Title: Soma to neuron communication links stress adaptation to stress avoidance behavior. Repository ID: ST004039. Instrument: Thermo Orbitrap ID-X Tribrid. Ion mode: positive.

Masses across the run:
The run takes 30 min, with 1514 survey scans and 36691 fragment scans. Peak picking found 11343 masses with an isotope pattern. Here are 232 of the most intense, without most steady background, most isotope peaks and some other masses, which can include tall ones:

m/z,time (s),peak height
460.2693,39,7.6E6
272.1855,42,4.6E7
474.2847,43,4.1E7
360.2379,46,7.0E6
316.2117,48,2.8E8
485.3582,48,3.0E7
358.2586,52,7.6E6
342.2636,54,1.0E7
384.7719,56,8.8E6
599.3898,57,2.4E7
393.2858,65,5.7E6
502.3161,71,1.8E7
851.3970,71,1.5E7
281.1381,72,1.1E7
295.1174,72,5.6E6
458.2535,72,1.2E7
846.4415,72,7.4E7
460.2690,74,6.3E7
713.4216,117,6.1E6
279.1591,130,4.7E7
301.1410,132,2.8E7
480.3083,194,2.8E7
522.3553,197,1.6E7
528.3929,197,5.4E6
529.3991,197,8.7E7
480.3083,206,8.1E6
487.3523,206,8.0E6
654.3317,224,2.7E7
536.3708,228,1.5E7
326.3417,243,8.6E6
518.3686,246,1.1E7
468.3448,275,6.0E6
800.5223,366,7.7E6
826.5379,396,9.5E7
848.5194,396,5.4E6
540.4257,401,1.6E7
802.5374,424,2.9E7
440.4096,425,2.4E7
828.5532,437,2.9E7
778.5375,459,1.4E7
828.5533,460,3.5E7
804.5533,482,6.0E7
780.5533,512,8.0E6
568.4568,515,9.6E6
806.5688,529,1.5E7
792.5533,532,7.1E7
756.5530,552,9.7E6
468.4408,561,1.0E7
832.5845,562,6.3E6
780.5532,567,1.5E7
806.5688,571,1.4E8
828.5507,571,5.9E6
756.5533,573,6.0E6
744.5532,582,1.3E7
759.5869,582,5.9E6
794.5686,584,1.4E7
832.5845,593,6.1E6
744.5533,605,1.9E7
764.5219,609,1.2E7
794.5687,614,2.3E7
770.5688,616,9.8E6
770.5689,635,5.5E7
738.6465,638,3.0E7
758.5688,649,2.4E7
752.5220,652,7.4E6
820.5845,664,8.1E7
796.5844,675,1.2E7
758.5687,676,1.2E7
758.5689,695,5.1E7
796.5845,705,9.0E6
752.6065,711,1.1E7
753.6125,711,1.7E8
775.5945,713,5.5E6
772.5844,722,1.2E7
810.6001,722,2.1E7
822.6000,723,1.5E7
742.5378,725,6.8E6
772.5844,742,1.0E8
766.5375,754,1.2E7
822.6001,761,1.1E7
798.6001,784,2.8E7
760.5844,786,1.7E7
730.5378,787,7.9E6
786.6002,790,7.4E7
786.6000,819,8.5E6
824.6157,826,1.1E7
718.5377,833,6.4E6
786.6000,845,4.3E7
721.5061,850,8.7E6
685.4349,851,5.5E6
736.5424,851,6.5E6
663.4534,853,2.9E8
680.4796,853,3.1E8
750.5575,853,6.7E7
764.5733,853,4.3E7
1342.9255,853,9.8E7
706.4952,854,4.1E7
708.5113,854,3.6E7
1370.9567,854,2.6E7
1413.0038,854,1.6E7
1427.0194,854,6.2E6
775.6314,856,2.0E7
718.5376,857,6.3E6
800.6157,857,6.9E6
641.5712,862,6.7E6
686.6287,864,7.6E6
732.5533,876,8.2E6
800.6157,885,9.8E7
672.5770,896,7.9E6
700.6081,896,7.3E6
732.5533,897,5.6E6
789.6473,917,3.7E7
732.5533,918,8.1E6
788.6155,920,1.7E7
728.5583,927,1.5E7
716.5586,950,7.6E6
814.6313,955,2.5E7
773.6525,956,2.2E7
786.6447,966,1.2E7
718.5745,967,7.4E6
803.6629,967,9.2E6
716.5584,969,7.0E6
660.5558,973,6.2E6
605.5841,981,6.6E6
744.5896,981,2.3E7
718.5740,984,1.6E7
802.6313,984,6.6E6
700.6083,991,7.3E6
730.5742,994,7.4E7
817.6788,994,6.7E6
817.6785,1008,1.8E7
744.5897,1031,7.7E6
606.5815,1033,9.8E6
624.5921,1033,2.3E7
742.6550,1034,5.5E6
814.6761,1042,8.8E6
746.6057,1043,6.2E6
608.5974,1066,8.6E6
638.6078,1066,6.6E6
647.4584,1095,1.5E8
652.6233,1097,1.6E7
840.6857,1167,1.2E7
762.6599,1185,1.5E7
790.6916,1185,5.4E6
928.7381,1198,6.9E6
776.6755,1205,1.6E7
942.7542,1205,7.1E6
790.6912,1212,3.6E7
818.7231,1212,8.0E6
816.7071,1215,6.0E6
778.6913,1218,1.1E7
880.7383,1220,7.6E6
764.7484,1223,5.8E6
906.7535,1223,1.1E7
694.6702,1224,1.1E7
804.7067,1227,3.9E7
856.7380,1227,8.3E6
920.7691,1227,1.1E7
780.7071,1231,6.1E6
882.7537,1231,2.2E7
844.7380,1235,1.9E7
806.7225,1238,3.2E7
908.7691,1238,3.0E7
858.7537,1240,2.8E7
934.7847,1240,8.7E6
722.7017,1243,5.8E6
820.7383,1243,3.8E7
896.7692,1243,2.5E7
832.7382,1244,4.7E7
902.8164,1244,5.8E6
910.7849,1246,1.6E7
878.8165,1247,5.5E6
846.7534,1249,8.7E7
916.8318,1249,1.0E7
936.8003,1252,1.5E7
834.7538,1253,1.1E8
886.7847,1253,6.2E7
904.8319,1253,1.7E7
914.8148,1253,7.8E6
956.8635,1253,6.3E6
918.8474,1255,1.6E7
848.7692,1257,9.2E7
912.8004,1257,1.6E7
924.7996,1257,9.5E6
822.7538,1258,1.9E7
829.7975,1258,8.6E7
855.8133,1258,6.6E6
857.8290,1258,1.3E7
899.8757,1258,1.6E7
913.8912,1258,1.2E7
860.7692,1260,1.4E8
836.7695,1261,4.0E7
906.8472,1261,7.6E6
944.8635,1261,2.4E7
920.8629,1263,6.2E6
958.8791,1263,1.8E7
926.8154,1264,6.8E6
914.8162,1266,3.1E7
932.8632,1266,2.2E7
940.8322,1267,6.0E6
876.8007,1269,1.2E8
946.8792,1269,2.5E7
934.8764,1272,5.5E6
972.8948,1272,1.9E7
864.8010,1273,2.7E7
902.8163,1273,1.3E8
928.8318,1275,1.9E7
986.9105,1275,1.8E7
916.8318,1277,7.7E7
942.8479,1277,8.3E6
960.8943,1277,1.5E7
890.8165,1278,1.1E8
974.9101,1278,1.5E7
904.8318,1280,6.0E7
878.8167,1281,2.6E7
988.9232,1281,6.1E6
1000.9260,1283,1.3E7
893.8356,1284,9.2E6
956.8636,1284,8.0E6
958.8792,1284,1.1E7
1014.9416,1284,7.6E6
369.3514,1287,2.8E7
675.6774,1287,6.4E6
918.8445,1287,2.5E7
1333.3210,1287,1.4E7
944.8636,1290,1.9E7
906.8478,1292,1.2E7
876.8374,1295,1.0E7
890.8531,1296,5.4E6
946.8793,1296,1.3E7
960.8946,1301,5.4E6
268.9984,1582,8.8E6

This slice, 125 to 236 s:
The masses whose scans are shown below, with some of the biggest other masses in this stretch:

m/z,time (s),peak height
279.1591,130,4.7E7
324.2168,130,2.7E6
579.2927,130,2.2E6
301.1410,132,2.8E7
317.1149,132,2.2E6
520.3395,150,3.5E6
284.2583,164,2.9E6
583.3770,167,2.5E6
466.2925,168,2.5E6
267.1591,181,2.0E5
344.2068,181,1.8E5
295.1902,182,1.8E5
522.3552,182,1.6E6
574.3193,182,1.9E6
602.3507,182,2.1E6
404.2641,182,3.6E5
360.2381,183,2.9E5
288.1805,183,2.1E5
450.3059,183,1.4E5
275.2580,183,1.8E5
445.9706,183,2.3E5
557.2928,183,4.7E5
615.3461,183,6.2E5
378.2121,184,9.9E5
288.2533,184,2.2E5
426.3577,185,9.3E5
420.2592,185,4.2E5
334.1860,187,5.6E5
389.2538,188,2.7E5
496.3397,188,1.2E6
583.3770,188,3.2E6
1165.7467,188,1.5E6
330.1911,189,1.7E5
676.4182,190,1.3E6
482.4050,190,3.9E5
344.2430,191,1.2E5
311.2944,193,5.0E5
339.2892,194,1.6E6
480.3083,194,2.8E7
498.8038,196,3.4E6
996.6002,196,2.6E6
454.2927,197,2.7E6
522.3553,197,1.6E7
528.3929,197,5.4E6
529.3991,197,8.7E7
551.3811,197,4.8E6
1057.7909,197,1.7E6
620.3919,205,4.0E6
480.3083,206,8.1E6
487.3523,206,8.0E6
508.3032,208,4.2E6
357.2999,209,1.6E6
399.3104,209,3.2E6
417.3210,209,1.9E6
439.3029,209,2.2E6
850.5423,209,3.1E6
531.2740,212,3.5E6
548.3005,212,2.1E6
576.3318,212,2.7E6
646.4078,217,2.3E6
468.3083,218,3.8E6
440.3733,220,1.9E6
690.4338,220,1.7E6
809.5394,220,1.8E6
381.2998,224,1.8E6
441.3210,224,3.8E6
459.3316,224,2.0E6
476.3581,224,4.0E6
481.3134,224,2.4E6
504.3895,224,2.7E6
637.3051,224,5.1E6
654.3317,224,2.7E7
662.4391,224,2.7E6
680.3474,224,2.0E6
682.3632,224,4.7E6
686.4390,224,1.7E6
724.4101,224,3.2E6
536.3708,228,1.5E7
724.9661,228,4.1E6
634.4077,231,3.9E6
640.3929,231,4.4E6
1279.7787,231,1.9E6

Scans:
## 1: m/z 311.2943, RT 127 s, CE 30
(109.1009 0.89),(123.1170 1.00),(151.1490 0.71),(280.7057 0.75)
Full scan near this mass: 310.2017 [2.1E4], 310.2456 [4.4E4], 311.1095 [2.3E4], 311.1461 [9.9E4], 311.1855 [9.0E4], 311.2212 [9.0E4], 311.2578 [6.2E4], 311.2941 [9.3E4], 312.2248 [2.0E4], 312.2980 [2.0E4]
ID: Ion formula C20H39O2+; adduct and structure open. (p = 0.99).
Peak assignments:
  123.1170: C9H15+
  109.1009: C8H13+
Candidates, with the chance of each:
  CC(CCO)CCC1(C)C(C)CCC2(C)C1CCCC2(C)O as [M+H]+ 0.09
  3-(hydroxymethyl)-7,11,15-trimethylhexadec-2-ene-1,15-diol, CC(CCCC(=CCO)CO)CCCC(C)CCCC(C)(C)O as [M+H-H2O]+ 0.05
  something else 0.86

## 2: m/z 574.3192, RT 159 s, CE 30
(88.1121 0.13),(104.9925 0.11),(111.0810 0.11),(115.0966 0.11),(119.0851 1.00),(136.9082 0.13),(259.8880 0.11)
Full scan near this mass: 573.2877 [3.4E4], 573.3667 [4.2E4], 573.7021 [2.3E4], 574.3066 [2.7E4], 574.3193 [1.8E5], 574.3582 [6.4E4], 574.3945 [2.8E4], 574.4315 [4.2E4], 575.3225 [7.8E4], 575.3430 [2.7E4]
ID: Small ions: 119.0851 C9H11+, 88.1121 C5H14N+. Formula: undetermined. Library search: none. The spectrum may be mixed.

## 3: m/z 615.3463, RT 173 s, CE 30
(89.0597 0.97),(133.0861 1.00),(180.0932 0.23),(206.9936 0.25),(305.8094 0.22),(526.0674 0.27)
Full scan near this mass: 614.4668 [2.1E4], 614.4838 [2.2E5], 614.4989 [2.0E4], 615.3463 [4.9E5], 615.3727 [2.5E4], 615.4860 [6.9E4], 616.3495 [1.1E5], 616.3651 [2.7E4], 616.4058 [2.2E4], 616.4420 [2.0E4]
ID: Small ions: 133.0861 C6H13O3+, 89.0597 C4H9O2+. Formula: undetermined. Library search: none.

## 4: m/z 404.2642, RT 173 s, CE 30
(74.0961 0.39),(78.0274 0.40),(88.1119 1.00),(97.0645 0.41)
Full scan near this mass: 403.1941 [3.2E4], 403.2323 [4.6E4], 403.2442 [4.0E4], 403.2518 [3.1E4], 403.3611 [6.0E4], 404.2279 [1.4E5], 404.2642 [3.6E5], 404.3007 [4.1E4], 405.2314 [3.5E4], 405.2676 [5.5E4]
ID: Tentative composition C20H38NO7+. A better scan would help confirm this. (p = 0.88).
Peak assignments:
  97.0645: C6H9O+
  88.1119: C5H14N+
  74.0961: C4H12N+

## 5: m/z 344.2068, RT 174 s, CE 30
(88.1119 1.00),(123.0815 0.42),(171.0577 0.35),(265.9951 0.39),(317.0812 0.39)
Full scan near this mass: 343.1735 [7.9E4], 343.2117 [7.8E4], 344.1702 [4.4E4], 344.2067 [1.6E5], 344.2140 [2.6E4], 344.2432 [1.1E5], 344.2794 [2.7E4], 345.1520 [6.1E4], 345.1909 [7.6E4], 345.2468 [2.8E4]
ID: Tentative composition C17H30NO6+. Another ion of the same compound would help confirm this. The spectrum may be mixed.

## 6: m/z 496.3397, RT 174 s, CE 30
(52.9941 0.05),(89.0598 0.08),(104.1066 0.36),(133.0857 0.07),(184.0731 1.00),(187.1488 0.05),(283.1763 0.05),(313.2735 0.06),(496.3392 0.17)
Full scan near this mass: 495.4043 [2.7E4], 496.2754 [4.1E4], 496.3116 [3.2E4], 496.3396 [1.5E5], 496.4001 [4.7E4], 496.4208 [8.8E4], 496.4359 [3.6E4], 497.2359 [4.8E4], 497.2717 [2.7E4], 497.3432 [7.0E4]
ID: Ion formula C24H51NO7P+; adduct and structure open. (p = 0.99). Likely class: Glycerophospholipids.
Peak assignments:
  496.3392: C24H51NO7P+ precursor
  313.2735: C19H37O3+
  184.0731: C5H15NO4P+
  104.1066: C5H14NO+

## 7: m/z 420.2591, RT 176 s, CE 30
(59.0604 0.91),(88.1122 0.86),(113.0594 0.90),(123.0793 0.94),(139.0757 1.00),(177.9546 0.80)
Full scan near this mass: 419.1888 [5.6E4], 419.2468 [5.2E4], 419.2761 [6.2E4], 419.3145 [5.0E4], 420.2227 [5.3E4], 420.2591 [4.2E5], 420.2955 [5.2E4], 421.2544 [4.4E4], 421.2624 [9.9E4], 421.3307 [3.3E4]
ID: Tentative composition C20H38NO8+. A better scan would help confirm this. (p = 0.83).
Peak assignments:
  139.0757: C8H11O2+
  123.0793: C8H11O+
  113.0594: C6H9O2+
  88.1122: C5H14N+

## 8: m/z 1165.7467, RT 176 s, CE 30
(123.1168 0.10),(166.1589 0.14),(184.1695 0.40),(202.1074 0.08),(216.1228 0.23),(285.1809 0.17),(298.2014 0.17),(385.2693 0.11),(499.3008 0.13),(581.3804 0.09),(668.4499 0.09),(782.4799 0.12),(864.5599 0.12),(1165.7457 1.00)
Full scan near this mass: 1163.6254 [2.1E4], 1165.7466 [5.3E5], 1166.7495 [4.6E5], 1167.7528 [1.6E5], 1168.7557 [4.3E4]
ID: Small ions: 166.1589 C11H20N+, 123.1168 C9H15+. Formula: undetermined. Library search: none.

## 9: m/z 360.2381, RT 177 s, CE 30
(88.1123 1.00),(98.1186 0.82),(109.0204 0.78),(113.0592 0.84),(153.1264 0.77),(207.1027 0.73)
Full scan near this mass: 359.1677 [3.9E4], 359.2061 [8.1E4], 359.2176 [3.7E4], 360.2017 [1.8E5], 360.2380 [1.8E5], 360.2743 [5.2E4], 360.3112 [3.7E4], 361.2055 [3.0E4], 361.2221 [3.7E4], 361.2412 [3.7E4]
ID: Ion formula C18H34NO6+; adduct and structure open. A better scan would help confirm this. (p = 0.91) The spectrum may be mixed.
Peak assignments:
  153.1264: C10H17O+
  113.0592: C6H9O2+
  88.1123: C5H14N+

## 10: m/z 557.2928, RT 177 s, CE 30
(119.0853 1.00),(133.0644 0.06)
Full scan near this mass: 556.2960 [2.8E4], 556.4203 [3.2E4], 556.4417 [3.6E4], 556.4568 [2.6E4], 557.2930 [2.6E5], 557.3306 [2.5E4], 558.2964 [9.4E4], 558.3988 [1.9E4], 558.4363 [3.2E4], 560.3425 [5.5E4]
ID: Small ions: 119.0853 C9H11+. Formula candidates: C32H45O6S+, score 0.19. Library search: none.

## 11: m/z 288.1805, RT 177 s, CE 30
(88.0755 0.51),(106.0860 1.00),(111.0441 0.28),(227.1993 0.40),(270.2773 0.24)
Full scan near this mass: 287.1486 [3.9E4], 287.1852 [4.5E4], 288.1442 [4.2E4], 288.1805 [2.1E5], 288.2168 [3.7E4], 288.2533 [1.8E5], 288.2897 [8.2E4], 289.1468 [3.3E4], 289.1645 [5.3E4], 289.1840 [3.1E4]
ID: Tentative composition C14H26NO5+. (p = 0.84) The spectrum may be mixed.
Peak assignments:
  111.0441: C6H7O2+
  106.0860: C4H12NO2+
  88.0755: C4H10NO+

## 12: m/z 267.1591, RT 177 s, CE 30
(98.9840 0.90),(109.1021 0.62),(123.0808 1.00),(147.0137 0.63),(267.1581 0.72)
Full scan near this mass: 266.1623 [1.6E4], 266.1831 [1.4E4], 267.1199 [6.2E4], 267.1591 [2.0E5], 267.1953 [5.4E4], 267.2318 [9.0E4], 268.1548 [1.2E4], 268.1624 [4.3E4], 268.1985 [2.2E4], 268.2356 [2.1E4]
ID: Tentative composition C15H23O4+. The spectrum may be mixed.

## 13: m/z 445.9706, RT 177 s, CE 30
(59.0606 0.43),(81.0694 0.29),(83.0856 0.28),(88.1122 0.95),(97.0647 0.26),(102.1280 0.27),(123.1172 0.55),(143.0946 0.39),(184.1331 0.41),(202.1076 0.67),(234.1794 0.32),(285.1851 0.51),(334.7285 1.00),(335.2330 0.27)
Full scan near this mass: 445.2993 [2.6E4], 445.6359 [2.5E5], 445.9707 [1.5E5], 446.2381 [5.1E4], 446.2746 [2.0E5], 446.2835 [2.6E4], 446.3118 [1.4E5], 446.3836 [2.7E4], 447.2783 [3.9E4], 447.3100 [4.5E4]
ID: Small ions: 102.1280 C6H16N+, 97.0647 C6H9O+, 88.1122 C5H14N+, 83.0856 C6H11+, 81.0694 C6H9+, 59.0606 C2H7N2+. Formula: undetermined. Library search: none. The spectrum may be mixed.

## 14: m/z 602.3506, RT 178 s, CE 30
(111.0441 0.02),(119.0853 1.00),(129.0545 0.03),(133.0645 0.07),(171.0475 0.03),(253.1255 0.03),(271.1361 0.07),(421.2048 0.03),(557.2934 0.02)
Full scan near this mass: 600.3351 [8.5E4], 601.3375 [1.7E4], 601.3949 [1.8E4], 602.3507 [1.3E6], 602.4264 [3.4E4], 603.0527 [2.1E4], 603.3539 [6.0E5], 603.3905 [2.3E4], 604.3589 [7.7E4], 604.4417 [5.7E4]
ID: Formula candidates: C34H52NO6S+, score 0.83. Under C34H52NO6S+: fragment formulas: 271.1361 C14H23O3S+, 133.0645 C9H9O+, 119.0853 C9H11+. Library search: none.

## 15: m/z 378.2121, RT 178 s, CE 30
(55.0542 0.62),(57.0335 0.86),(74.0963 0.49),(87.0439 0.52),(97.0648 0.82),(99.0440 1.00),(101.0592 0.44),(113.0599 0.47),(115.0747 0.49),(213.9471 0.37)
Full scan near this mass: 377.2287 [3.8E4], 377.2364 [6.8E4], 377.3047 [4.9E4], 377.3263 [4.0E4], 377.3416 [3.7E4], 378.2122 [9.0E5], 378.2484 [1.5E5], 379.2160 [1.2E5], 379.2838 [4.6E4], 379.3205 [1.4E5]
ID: Ion formula C17H32NO8+; adduct and structure open. (p = 0.98).
Peak assignments:
  115.0747: C6H11O2+
  113.0599: C6H9O2+
  101.0592: C5H9O2+
  99.0440: C5H7O2+
  97.0648: C6H9O+
  87.0439: C4H7O2+
  57.0335: C3H5O+
  55.0542: C4H7+

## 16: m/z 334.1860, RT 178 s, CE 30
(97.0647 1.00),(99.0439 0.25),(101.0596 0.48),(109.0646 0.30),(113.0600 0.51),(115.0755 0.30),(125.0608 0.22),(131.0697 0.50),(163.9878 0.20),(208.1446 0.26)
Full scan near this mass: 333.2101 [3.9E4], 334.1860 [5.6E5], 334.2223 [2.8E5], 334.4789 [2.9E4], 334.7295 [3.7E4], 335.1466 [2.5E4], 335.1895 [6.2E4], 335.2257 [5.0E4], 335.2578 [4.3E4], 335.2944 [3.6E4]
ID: Ion C15H28NO7+, likely [M+NH4]+ of C15H24O7; structure open. (p = 0.79).
Peak assignments:
  208.1446: C13H20O2+•
  131.0697: C6H11O3+
  115.0755: C6H11O2+
  113.0600: C6H9O2+
  109.0646: C7H9O+
  101.0596: C5H9O2+
  99.0439: C5H7O2+
  97.0647: C6H9O+

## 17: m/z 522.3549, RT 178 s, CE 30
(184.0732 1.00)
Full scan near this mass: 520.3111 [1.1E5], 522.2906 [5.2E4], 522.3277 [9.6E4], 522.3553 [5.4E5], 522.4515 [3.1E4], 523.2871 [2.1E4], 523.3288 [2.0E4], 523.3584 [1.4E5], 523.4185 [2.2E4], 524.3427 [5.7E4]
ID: Ion formula C26H53NO7P+; adduct and structure open. (p = 1.00). Likely class: Glycerophospholipids.
Peak assignments:
  184.0732: C5H15NO4P+

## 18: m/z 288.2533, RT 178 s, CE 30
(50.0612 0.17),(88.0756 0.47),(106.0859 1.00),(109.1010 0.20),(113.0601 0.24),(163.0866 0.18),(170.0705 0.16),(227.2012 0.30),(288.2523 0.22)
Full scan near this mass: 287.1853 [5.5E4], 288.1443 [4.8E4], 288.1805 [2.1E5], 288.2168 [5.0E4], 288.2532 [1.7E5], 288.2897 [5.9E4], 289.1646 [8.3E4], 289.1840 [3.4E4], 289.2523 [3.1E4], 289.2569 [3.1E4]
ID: Lauryl diethanolamide, CCCCCCCCCCCC(=O)N(CCO)CCO or a close isomer (C16H33NO3, [M+H]+). (p = 0.94). Likely class: Fatty Acyls.
Peak assignments:
  288.2523: C16H34NO3+ precursor
  113.0601: C6H9O2+
  109.1010: C8H13+
  106.0859: C4H12NO2+
  88.0756: C4H10NO+
Candidates for C16H33NO3 [M+H]+, with the chance of each:
  Lauryl diethanolamide, CCCCCCCCCCCC(=O)N(CCO)CCO 0.15
  something else 0.85

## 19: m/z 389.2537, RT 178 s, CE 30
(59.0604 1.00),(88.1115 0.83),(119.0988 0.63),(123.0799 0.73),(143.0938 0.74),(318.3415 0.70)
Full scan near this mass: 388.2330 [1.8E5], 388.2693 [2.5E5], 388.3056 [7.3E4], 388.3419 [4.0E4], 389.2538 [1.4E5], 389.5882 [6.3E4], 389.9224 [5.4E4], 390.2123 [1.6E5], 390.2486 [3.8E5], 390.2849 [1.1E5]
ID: Tentative composition C20H37O7+. Another ion of the same compound would help confirm this. Much of the strong signal is not assigned to this ion. The spectrum may be mixed.

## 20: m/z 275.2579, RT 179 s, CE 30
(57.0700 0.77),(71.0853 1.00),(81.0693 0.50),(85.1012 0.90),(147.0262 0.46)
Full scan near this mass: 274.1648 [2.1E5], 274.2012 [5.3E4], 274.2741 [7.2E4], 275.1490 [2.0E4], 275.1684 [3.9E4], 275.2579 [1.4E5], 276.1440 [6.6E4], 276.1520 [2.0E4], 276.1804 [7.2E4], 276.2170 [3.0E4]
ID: Ion C16H35O3+, likely [M+H]+ of C16H34O3; structure open. (p = 0.78).
Peak assignments:
  85.1012: C6H13+
  81.0693: C6H9+
  71.0853: C5H11+
  57.0700: C4H9+

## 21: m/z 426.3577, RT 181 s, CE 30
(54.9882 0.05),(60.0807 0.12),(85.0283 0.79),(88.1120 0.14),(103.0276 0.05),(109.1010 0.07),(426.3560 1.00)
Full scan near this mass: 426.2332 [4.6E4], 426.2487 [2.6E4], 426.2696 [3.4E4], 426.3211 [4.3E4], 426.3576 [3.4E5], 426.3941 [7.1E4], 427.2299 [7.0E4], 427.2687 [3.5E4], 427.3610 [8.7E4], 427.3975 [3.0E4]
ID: Ion formula C25H48NO4+; adduct and structure open. (p = 1.00). Likely class: Fatty Acyls.
Peak assignments:
  426.3560: C25H48NO4+ precursor
  109.1010: C8H13+
  88.1120: C5H14N+
  85.0283: C4H5O2+
  60.0807: C3H10N+

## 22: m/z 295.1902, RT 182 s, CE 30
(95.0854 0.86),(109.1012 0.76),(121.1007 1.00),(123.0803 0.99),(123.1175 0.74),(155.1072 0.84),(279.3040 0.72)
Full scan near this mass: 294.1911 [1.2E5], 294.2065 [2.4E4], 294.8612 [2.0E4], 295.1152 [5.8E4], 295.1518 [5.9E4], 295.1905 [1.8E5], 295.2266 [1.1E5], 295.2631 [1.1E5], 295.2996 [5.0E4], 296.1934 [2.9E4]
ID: Ion formula C17H27O4+; adduct and structure open. (p = 0.93).
Peak assignments:
  155.1072: C9H15O2+
  123.1175: C9H15+
  123.0803: C8H11O+
  121.1007: C9H13+
  109.1012: C8H13+
  95.0854: C7H11+

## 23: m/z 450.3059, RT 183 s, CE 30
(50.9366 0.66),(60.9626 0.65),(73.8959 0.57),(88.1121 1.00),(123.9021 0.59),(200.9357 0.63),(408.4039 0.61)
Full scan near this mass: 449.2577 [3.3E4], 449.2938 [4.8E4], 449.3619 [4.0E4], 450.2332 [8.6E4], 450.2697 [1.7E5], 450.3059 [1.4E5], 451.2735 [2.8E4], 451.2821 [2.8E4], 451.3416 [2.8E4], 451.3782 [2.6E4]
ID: Tentative composition C22H44NO8+. Another ion of the same compound would help confirm this. Much of the strong signal is not assigned to this ion. The spectrum may be mixed.

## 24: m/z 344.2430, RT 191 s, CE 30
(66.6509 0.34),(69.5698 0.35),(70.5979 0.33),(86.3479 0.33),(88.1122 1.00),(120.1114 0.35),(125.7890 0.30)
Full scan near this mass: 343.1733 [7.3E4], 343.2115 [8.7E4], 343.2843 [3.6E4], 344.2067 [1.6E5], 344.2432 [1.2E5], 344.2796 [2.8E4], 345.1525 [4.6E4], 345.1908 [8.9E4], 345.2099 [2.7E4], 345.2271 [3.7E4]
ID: Tentative composition C18H34NO5+. A better scan would help confirm this. Much of the strong signal is not assigned to this ion. The spectrum may be mixed.

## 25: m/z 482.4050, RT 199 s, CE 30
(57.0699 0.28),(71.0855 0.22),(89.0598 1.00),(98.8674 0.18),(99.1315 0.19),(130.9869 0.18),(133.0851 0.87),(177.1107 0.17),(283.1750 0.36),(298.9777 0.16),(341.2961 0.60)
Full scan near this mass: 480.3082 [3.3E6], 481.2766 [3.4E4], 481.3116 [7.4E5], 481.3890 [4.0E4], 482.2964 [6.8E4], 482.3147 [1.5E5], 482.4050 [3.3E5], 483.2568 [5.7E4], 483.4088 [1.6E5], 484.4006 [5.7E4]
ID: [M+NH4]+ of C25H52O7; a weak lead is CCCCCCCCCCCCCOCCOCCOCCOCCOCCOCCO or something close to it. (p = 0.51). Likely class: Organooxygen compounds.
Peak assignments:
  283.1750: C12H27O7+
  71.0855: C5H11+
  57.0699: C4H9+
Candidates for C25H52O7 [M+NH4]+, with the chance of each:
  CCCCCCCCCCCCCOCCOCCOCCOCCOCCOCCO 0.30
  CCCCCCCCCCCC(C)OCCOCCOCCOCCOCCOCCO (in silico) 0.07
  something else 0.63

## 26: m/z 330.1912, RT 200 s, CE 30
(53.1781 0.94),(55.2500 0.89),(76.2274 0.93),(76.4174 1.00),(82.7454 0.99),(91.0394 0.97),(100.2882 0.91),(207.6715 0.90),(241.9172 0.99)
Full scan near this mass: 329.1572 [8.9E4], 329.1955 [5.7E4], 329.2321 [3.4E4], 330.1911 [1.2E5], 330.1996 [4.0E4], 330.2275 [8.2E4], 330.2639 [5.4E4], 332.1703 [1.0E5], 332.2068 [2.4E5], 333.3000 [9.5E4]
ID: Tentative composition C16H28NO6+. A better scan would help confirm this. Much of the strong signal is not assigned to this ion. The spectrum may be mixed.

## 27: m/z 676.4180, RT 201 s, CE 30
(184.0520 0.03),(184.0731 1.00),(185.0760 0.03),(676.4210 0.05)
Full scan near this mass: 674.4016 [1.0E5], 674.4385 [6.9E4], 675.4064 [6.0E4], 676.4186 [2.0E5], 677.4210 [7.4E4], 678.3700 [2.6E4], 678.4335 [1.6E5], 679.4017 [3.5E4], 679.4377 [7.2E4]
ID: Ion C34H63NO10P+, likely [M+H]+ of C34H62NO10P; structure open. (p = 0.72).
Peak assignments:
  676.4210: C34H63NO10P+ precursor
  184.0731: C5H15NO4P+

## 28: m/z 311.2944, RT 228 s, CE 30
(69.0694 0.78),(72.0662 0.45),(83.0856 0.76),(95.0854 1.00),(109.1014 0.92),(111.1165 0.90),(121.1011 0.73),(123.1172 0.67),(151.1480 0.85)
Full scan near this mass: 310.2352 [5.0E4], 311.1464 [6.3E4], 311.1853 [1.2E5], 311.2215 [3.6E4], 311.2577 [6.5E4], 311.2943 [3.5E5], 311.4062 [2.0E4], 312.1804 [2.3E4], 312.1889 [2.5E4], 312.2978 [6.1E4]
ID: Ion formula C20H39O2+; adduct and structure open. (p = 1.00).
Peak assignments:
  151.1480: C11H19+
  123.1172: C9H15+
  121.1011: C9H13+
  111.1165: C8H15+
  109.1014: C8H13+
  95.0854: C7H11+
  83.0856: C6H11+
  69.0694: C5H9+

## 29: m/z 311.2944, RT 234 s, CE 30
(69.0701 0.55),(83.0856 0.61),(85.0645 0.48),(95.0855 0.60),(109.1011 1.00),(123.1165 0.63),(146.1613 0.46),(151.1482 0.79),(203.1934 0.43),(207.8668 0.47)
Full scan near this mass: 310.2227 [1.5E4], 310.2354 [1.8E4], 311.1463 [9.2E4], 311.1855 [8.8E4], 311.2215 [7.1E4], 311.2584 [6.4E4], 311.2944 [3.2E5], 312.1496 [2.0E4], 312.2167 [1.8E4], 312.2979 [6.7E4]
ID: Tentative composition C20H39O2+. (p = 0.61).
Peak assignments:
  151.1482: C11H19+
  123.1165: C9H15+
  109.1011: C8H13+
  95.0855: C7H11+
  85.0645: C5H9O+
  83.0856: C6H11+
  69.0701: C5H9+

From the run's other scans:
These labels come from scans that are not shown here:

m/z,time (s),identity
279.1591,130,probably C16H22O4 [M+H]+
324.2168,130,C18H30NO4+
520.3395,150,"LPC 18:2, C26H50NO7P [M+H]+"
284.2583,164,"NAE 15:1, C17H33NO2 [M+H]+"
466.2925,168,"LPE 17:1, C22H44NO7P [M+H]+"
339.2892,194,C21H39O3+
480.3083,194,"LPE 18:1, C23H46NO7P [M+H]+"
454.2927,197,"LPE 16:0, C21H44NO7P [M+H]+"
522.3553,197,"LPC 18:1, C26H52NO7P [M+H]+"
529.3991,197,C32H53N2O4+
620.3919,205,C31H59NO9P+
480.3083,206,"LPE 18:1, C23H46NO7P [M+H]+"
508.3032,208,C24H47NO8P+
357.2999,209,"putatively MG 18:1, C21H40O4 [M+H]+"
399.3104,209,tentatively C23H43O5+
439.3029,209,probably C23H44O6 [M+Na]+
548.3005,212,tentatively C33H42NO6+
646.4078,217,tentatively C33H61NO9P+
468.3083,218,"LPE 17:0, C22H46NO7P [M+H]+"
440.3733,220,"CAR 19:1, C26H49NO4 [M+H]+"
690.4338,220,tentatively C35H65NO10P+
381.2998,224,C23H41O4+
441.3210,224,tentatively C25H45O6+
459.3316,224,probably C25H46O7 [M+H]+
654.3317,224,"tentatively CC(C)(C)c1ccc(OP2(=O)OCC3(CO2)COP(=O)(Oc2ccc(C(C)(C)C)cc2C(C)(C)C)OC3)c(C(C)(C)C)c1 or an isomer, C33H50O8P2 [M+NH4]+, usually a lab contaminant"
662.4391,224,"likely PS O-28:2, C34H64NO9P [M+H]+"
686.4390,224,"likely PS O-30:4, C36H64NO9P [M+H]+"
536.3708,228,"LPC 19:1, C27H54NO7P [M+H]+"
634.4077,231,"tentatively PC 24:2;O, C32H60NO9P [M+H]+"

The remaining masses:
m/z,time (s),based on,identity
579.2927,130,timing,probably [2M+Na]+ of the molecule that gives 279.1591 (C16H22O4)
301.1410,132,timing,probably [M+Na]+ of the molecule that gives 279.1591 (C16H22O4)
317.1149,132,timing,probably [M+K]+ of the molecule that gives 279.1591 (C16H22O4)
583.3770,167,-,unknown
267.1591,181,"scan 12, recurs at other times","tentatively C15H23O4+ (the spectrum may be mixed) (perhaps background, or a peak's tail)"
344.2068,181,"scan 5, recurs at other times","tentatively C17H30NO6+ (the spectrum may be mixed) (perhaps background, or a peak's tail)"
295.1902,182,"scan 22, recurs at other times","C17H27O4+ (perhaps background, or a peak's tail)"
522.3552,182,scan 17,C26H53NO7P+
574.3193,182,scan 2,unknown
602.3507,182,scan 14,unknown
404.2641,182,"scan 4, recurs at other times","tentatively C20H38NO7+ (perhaps background, or a peak's tail)"
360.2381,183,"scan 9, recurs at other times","probably C18H34NO6+ (the spectrum may be mixed) (perhaps background, or a peak's tail)"
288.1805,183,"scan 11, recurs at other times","tentatively C14H26NO5+ (the spectrum may be mixed) (perhaps background, or a peak's tail)"
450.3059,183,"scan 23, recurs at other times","tentatively C22H44NO8+ (the spectrum may be mixed) (perhaps background, or a peak's tail)"
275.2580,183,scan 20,probably C16H34O3 [M+H]+
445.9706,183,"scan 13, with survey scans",probably an isotope peak of 445.6360
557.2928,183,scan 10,unknown
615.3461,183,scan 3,unknown
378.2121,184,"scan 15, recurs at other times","C17H32NO8+ (perhaps background, or a peak's tail)"
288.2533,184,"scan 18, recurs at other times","Lauryl diethanolamide or an isomer, C16H33NO3 [M+H]+, usually a lab contaminant (perhaps background, or a peak's tail)"
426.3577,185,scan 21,C25H48NO4+
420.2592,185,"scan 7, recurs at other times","tentatively C20H38NO8+ (perhaps background, or a peak's tail)"
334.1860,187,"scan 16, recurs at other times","probably C15H24O7 [M+NH4]+ (perhaps background, or a peak's tail)"
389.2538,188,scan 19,tentatively C20H37O7+ (the spectrum may be mixed)
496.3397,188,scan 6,C24H51NO7P+
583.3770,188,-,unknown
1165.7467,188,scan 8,unknown
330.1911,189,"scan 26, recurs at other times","tentatively C16H28NO6+ (the spectrum may be mixed) (perhaps background, or a peak's tail)"
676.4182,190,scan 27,probably C34H62NO10P [M+H]+
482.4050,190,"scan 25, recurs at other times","tentatively CCCCCCCCCCCCCOCCOCCOCCOCCOCCOCCO or an isomer, C25H52O7 [M+NH4]+, usually a lab contaminant (perhaps background, or a peak's tail)"
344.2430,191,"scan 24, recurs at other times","tentatively C18H34NO5+ (the spectrum may be mixed) (perhaps background, or a peak's tail)"
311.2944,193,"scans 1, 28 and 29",C20H39O2+
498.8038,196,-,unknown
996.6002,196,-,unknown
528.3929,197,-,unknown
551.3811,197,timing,probably [M+Na]+ of the molecule that gives 529.3991 (C32H52N2O4)
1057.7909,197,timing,probably [2M+H]+ of the molecule that gives 529.3991 (C32H52N2O4)
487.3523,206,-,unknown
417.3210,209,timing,probably [M+H]+ of the molecule that gives 439.3029 (C23H44O6)
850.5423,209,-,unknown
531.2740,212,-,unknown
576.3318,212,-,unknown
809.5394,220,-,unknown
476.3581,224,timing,probably [M+NH4]+ of the molecule that gives 459.3316 (C25H46O7)
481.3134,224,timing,probably [M+Na]+ of the molecule that gives 459.3316 (C25H46O7)
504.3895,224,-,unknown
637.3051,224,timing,"probably [M+H]+ of the molecule that gives 654.3317 (C33H50O8P2), usually a lab contaminant"
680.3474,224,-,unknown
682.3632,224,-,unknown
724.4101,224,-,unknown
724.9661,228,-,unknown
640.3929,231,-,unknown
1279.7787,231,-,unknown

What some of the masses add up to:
- At 130 s, 4 masses probably come from one molecule, C16H22O4: 279.1591 [M+H]+, 301.1410 [M+Na]+, 317.1149 [M+K]+ and 579.2927 [2M+Na]+.
- At 197 s, 3 masses probably come from one molecule, C32H52N2O4: 529.3991 [M+H]+, 551.3811 [M+Na]+ and 1057.7909 [2M+H]+.
- At 209 s, 2 masses probably come from one molecule, C23H44O6: 439.3029 [M+Na]+ and 417.3210 [M+H]+.
- At 224 s, 2 masses probably come from one molecule, tentatively CC(C)(C)c1ccc(OP2(=O)OCC3(CO2)COP(=O)(Oc2ccc(C(C)(C)C)cc2C(C)(C)C)OC3)c(C(C)(C)C)c1 or an isomer (C33H50O8P2), usually a lab contaminant: 654.3317 [M+NH4]+ and 637.3051 [M+H]+.
- At 224 s, 3 masses probably come from one molecule, C25H46O7: 459.3316 [M+H]+, 481.3134 [M+Na]+ and 476.3581 [M+NH4]+.